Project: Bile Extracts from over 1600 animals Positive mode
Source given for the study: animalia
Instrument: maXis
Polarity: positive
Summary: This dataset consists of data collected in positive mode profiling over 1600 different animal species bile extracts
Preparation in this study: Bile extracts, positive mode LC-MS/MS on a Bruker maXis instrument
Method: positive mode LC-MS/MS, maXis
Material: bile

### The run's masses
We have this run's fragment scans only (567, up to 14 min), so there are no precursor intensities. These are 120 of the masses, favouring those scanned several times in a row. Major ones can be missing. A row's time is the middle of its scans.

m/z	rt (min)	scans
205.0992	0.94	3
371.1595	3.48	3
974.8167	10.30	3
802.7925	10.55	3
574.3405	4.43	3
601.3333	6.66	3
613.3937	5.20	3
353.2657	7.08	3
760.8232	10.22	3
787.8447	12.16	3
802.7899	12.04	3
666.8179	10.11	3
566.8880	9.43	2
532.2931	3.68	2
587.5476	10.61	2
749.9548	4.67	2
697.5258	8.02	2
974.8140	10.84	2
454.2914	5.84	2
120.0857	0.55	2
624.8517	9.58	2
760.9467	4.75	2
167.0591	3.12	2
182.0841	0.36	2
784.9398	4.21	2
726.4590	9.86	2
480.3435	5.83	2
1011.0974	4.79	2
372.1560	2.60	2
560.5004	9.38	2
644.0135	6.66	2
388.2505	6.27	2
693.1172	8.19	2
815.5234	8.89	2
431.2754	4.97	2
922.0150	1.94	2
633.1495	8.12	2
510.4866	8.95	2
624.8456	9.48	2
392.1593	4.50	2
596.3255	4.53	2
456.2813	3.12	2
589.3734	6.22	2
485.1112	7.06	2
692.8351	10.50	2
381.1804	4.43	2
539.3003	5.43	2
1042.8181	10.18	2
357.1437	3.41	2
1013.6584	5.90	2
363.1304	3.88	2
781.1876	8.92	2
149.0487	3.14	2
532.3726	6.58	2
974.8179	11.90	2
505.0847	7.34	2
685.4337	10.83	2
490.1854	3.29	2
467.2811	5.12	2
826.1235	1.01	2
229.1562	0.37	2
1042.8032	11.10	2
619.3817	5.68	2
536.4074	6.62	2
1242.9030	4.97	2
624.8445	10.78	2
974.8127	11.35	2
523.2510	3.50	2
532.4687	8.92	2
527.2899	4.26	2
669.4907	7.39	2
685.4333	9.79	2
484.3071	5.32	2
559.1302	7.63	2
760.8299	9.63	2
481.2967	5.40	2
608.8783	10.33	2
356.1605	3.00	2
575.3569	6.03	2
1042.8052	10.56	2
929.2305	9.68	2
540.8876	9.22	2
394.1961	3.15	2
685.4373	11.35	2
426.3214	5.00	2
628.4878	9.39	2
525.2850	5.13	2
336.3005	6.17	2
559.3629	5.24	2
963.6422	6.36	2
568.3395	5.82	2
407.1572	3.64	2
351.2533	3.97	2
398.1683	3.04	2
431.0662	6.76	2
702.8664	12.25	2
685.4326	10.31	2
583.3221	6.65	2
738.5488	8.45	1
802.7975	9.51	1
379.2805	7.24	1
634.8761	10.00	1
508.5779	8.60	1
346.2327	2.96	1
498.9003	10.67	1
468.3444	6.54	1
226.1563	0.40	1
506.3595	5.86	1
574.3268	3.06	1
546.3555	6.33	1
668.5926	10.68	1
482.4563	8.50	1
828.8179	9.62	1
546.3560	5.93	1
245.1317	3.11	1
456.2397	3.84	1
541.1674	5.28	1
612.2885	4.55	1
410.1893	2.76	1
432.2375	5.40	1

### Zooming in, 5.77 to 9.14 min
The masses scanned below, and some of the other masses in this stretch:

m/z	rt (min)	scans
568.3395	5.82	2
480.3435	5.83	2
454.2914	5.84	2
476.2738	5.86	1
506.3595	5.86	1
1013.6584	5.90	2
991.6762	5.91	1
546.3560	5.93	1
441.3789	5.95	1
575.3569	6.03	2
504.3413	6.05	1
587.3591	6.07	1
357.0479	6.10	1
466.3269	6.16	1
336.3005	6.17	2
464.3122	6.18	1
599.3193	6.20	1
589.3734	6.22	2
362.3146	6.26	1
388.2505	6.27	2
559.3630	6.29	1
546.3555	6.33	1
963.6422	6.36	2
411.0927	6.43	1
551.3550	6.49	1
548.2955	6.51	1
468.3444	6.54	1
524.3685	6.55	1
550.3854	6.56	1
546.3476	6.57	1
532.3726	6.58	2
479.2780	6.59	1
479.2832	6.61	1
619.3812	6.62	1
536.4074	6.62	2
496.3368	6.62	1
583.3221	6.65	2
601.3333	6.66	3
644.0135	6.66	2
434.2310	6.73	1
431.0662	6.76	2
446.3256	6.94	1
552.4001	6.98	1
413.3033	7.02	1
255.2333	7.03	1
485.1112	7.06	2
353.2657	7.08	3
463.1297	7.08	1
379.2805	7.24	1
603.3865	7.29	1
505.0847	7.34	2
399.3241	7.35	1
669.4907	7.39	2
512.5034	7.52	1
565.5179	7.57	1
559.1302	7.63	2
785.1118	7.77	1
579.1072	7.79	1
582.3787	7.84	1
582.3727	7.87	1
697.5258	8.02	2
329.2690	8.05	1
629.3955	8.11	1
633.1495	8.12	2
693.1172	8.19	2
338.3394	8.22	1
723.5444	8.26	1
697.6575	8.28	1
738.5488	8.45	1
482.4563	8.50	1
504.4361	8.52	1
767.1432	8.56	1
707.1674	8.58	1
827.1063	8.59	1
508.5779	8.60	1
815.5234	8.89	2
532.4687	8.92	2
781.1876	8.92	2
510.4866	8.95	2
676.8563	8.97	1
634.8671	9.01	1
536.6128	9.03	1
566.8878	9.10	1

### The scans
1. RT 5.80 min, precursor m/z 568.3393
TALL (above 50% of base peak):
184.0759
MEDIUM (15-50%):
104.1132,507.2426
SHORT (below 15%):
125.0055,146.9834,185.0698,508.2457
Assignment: Tentatively the lipid LPC 22:6 (C30H50NO7P, [M+H]+). This scan alone may not settle the call.
Assigned peaks:
- 146.9834 = C4H4O4P+
- 184.0759 = C12H10NO+

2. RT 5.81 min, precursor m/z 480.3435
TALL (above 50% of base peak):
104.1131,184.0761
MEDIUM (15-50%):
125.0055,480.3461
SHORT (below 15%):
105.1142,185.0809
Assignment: Ion formula C24H51NO6P+; adduct and structure open.

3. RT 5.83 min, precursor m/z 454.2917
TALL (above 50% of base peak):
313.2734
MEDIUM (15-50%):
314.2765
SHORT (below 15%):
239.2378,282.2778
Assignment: Level 3: LPE 16:0 | C21H44NO7P | [M+H]+.
Assigned peaks:
- 239.2378 = C16H31O+
- 282.2778 = C18H36NO+
- 313.2734 = C19H37O3+

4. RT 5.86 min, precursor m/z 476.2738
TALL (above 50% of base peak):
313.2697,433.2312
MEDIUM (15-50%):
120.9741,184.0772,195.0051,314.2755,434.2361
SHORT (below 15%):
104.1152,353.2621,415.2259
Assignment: Appears at about the same time as scan 3, and the two masses fit one molecule, C21H44NO7P, as [M+H]+ there and [M+Na]+ here. Tentatively the lipid LPE 16:0 (C21H44NO7P, [M+Na]+).
Assigned peaks:
- 184.0772 = C12H10NO+
- 433.2312 = C19H39NaO7P+

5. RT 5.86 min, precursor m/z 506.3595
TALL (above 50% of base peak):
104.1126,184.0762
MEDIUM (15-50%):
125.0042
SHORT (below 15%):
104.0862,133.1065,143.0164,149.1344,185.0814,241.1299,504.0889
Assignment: Likely formula C26H52NO6P ([M+H]+, ion C26H53NO6P+). This scan alone may not settle the call.
Assigned peaks:
- 184.0762 = C12H10NO+

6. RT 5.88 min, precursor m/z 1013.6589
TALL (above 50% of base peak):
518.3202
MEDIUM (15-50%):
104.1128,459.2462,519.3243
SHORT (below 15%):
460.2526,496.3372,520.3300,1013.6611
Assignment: Ion formula probably C48H100N2NaO14P2+.

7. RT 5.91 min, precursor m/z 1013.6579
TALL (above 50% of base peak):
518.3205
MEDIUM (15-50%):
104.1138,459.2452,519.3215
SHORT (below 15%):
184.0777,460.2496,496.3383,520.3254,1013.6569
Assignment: Ion formula C48H100N2NaO14P2+; adduct and structure open.

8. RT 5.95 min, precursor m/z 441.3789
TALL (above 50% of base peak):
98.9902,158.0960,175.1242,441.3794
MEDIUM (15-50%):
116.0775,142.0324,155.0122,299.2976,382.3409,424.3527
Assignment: Ion formula C24H49N4O3+; adduct and structure open. This scan alone may not settle the call.

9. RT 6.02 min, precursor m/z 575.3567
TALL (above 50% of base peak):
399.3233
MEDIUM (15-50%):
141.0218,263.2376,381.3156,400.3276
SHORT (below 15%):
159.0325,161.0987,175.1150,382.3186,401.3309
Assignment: Ion formula probably C31H52NaO8+. Another ion of the same compound would help confirm this.
Assigned peaks:
- 263.2376 = C18H31O+
- 399.3233 = C25H44NaO2+

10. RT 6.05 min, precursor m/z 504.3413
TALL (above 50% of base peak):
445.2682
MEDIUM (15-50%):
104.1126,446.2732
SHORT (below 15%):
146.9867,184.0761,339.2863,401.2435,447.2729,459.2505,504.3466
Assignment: Ion formula probably C24H52NNaO6P+. Class: Glycerophospholipids.
Assigned peaks:
- 445.2682 = C21H43NaO6P+
- 504.3466 = C24H52NNaO6P+ (precursor)

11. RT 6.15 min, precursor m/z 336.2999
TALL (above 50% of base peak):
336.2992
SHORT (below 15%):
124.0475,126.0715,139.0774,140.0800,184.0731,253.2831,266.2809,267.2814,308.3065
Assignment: Ion formula probably C20H38N3O+. This scan alone may not settle the call.

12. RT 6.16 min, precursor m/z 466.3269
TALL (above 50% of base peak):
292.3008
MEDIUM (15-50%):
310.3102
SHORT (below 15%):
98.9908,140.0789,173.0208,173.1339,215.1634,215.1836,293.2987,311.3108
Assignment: Tentatively the lipid LPE O-18:1 (C23H48NO6P, [M+H]+). This scan alone may not settle the call.
Assigned peaks:
- 173.0208 = C3H10O6P+
- 173.1339 = C13H17+
- 215.1634 = C12H23O3+
- 292.3008 = C20H38N+
- 310.3102 = C20H40NO+

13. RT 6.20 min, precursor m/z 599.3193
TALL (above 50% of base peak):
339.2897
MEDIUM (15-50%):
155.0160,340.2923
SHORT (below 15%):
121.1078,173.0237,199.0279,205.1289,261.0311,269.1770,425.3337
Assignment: Likely formula C27H51O12P ([M+H]+, ion C27H52O12P+). This scan alone may not settle the call.
Assigned peaks:
- 339.2897 = C21H39O3+

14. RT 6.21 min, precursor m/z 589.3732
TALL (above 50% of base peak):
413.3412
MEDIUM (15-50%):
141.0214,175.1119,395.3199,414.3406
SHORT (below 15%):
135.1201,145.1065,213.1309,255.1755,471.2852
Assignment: Ion formula probably C34H53O8+. This scan alone may not settle the call.
Assigned peaks:
- 175.1119 = C12H15O+
- 255.1755 = C18H23O+
- 413.3412 = C28H45O2+
- 471.2852 = C32H39O3+

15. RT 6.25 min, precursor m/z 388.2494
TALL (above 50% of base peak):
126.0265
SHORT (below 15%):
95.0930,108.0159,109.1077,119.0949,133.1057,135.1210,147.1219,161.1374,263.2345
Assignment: Ion formula C20H38NO4S+; adduct and structure open. Much of the strong signal is not assigned to this ion.

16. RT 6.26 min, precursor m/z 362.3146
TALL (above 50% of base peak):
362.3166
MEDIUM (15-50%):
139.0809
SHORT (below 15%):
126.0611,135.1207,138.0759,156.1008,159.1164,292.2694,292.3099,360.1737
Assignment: Ion formula probably C20H41N3NaO+. Another ion of the same compound would help confirm this.

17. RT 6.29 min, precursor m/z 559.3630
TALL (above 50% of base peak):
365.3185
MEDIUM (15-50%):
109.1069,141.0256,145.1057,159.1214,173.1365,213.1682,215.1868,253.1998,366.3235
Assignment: Ion formula C33H51O7+; adduct and structure open. This scan alone may not settle the call. Much of the strong signal is not assigned to this ion.

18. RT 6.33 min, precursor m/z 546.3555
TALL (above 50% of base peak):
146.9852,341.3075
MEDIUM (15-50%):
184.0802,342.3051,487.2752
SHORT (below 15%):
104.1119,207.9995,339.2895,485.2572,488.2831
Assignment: Ion formula probably C28H53NO7P+.
Assigned peaks:
- 146.9852 = C4H4O4P+
- 207.9995 = C5H7NO6P+
- 339.2895 = C21H39O3+

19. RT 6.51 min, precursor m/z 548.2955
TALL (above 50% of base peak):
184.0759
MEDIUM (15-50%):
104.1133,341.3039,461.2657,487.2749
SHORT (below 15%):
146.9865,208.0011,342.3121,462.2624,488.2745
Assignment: Ion formula probably C24H48NNaO9P+.
Assigned peaks:
- 184.0759 = C12H10NO+
- 341.3039 = C21H41O3+
- 342.3121 = C22H41NNa+
- 488.2745 = C22H44NNaO7P+

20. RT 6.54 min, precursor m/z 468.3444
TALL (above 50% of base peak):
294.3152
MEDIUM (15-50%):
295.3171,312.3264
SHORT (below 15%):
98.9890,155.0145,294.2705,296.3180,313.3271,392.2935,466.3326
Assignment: Ion formula C23H51NO6P+; adduct and structure open. This scan alone may not settle the call.
Assigned peaks:
- 294.3152 = C20H40N+
- 312.3264 = C20H42NO+
- 392.2935 = C20H43NO4P+

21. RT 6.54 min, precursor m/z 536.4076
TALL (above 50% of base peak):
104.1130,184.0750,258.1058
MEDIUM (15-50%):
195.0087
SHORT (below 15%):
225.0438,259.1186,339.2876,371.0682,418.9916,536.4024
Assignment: Ion formula probably C28H59NO6P+. This scan alone may not settle the call.

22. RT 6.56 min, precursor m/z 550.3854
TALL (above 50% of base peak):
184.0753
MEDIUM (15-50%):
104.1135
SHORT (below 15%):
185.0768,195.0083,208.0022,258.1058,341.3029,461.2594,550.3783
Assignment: Lipid LPC 20:1 (C28H56NO7P, [M+H]+); chains and positions are not fixed.
Assigned peaks:
- 184.0753 = C12H10NO+
- 341.3029 = C21H41O3+

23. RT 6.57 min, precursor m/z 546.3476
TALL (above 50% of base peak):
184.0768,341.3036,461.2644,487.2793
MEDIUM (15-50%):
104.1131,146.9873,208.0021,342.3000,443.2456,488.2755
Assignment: Ion formula C26H54NNaO7P+; adduct and structure open. This scan alone may not settle the call.
Assigned peaks:
- 184.0768 = C12H10NO+
- 341.3036 = C21H41O3+
- 342.3000 = C20H40NO3+
- 461.2644 = C21H43NaO7P+
- 487.2793 = C23H45NaO7P+
- 488.2755 = C22H44NNaO7P+

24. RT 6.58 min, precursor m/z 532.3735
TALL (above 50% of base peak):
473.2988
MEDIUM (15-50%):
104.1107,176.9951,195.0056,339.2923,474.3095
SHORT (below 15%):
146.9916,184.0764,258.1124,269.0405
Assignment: Comes out with scan 22, and together they fit one molecule, C28H56NO7P, as [M+H]+ there and [M+H-H2O]+ here. From this scan alone: Tentatively the lipid LPC O-18:0 (C26H56NO6P, [M+Na]+).

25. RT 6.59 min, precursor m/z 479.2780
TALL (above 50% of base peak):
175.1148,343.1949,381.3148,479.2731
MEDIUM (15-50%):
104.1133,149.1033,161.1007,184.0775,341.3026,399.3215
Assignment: Ion formula probably C25H44KO6+. Another ion of the same compound would help confirm this. Much of the strong signal is not assigned to this ion.

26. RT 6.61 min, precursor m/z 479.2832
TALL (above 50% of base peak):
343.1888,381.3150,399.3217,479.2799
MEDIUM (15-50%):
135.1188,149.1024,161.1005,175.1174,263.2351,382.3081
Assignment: Not annotated.

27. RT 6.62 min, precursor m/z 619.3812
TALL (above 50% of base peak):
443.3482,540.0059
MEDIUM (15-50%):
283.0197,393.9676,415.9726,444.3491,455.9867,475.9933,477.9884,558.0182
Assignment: Ion formula probably C33H56NaO9+. Much of the strong signal is not assigned to this ion.

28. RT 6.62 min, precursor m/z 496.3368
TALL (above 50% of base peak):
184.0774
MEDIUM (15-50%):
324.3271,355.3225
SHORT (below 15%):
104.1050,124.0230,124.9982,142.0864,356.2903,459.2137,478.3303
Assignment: Ion formula C24H51NO7P+; adduct and structure open. This scan alone may not settle the call.

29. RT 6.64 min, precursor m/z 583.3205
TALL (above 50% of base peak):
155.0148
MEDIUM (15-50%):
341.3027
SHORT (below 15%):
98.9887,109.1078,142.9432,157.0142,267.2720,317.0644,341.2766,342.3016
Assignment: Ion formula probably C27H52O11P+. This scan alone may not settle the call. Much of the strong signal is not assigned to this ion.

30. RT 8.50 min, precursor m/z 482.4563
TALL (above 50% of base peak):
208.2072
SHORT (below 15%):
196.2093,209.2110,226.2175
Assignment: Probably Cer 30:1;O2, C30H59NO3, as [M+H]+.
Assigned peaks:
- 208.2072 = C14H26N+
- 226.2175 = C14H28NO+

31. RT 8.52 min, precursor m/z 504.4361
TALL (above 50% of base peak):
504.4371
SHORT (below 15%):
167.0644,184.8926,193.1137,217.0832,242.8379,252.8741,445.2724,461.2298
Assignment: Appears at about the same time as scan 30, and the two masses fit one molecule, C30H59NO3, as [M+H]+ there and [M+Na]+ here. So this ion is probably C30H59NNaO3+.

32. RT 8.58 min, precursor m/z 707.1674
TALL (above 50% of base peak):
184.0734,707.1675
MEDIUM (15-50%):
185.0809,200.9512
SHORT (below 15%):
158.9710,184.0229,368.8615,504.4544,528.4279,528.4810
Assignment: Likely siloxane background ion. This scan alone may not settle the call.

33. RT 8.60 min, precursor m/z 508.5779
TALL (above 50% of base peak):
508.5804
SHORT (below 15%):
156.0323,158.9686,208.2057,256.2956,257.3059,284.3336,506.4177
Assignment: Ion formula probably C35H74N+. This scan alone may not settle the call.

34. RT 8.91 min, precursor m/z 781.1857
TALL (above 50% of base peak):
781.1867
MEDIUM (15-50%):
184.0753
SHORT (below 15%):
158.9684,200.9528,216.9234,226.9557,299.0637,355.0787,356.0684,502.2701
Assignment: Likely siloxane background ion. This scan alone may not settle the call.

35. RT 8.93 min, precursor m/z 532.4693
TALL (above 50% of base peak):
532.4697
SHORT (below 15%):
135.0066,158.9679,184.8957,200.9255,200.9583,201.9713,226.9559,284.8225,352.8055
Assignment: Ion formula probably C34H62NO3+. This scan alone may not settle the call.

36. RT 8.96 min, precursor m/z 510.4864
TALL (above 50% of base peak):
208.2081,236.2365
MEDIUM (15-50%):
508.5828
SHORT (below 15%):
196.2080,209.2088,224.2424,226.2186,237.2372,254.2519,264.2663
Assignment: Ion formula C32H64NO3+; adduct and structure open. This scan alone may not settle the call. Much of the strong signal is not assigned to this ion.

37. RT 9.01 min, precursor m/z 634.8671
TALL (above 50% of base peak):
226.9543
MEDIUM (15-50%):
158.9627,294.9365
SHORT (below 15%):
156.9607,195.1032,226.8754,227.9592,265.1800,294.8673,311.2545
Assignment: Likely inorganic or metal-containing ion.

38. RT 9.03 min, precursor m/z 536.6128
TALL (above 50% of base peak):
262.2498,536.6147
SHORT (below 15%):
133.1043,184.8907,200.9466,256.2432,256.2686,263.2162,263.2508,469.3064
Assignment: Ion formula probably C37H78N+. This scan alone may not settle the call.

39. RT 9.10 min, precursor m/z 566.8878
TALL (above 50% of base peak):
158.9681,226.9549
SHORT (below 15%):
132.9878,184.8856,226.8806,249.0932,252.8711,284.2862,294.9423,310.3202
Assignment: Likely salt cluster ion.

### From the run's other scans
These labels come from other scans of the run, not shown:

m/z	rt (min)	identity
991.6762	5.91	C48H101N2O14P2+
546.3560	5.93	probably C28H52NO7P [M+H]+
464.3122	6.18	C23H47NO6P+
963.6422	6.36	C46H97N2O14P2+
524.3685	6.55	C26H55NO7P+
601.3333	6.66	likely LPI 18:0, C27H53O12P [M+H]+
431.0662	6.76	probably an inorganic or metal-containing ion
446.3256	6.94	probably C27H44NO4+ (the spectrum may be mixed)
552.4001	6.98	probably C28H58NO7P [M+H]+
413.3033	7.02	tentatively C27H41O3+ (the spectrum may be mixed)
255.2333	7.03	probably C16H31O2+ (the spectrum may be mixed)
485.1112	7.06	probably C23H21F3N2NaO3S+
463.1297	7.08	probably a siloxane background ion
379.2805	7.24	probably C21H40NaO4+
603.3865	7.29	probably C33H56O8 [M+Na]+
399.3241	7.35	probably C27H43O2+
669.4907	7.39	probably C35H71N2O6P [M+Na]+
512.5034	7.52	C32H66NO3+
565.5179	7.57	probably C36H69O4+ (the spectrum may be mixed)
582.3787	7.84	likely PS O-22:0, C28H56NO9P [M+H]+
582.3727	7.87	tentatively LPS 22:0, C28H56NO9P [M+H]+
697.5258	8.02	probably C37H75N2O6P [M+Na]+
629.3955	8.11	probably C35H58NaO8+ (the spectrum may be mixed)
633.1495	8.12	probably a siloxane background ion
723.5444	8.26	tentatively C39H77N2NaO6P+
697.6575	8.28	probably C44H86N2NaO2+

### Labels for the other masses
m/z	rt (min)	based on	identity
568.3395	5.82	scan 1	tentatively LPC 22:6, C30H50NO7P [M+H]+
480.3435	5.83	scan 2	probably C24H51NO6P+
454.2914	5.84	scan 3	LPE 16:0, C21H44NO7P [M+H]+
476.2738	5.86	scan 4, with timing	probably [M+Na]+ of the molecule that gives 454.2914 (LPE 16:0)
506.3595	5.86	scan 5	probably C26H52NO6P [M+H]+
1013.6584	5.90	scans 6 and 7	tentatively C48H100N2NaO14P2+
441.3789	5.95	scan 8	probably C24H49N4O3+
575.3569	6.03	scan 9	tentatively C31H52NaO8+
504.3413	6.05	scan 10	tentatively C24H52NNaO6P+
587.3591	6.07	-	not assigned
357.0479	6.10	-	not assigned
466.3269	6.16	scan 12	tentatively LPE O-18:1, C23H48NO6P [M+H]+
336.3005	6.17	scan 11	tentatively C20H38N3O+
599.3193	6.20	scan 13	probably C27H51O12P [M+H]+
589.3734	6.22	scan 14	tentatively C34H53O8+
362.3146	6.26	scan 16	tentatively C20H41N3NaO+
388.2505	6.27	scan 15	probably C20H38NO4S+ (the spectrum may be mixed)
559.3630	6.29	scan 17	probably C33H51O7+ (the spectrum may be mixed)
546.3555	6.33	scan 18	tentatively C28H53NO7P+
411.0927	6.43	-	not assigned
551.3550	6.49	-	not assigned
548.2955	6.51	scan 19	tentatively C24H48NNaO9P+
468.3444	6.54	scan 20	probably C23H51NO6P+
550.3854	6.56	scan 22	LPC 20:1, C28H56NO7P [M+H]+
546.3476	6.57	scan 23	probably C26H54NNaO7P+
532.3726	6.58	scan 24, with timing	tentatively LPC O-18:0, C26H56NO6P [M+Na]+, though it may just be [M+H-H2O]+ of the molecule that gives 550.3854 (LPC 20:1)
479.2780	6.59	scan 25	tentatively C25H44KO6+ (the spectrum may be mixed)
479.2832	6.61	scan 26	not assigned
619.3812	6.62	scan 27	tentatively C33H56NaO9+ (the spectrum may be mixed)
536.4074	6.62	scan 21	tentatively C28H59NO6P+
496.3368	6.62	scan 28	probably C24H51NO7P+
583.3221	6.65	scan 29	tentatively C27H52O11P+ (the spectrum may be mixed)
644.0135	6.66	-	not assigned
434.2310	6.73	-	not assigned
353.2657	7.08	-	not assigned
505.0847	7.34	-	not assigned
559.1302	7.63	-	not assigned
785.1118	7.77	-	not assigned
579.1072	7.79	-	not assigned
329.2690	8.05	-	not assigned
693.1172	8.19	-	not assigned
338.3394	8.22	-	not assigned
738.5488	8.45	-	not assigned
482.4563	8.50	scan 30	likely Cer 30:1;O2, C30H59NO3 [M+H]+
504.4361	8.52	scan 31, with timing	probably [M+Na]+ of the molecule that gives 482.4563 (likely Cer 30:1;O2)
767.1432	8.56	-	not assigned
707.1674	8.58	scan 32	probably a siloxane background ion
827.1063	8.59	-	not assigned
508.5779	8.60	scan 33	tentatively C35H74N+
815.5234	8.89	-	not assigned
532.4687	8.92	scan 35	tentatively C34H62NO3+
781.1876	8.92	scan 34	probably a siloxane background ion
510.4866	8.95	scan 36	probably C32H64NO3+ (the spectrum may be mixed)
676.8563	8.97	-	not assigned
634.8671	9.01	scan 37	probably an inorganic or metal-containing ion
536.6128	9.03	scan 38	tentatively C37H78N+
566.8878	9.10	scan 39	probably a salt cluster ion

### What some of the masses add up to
- At 5.84 min, 2 masses probably come from one molecule, LPE 16:0 (C21H44NO7P): 454.2914 [M+H]+ and 476.2738 [M+Na]+.
- At 8.50 min, 2 masses probably come from one molecule, likely Cer 30:1;O2 (C30H59NO3): 482.4563 [M+H]+ and 504.4361 [M+Na]+.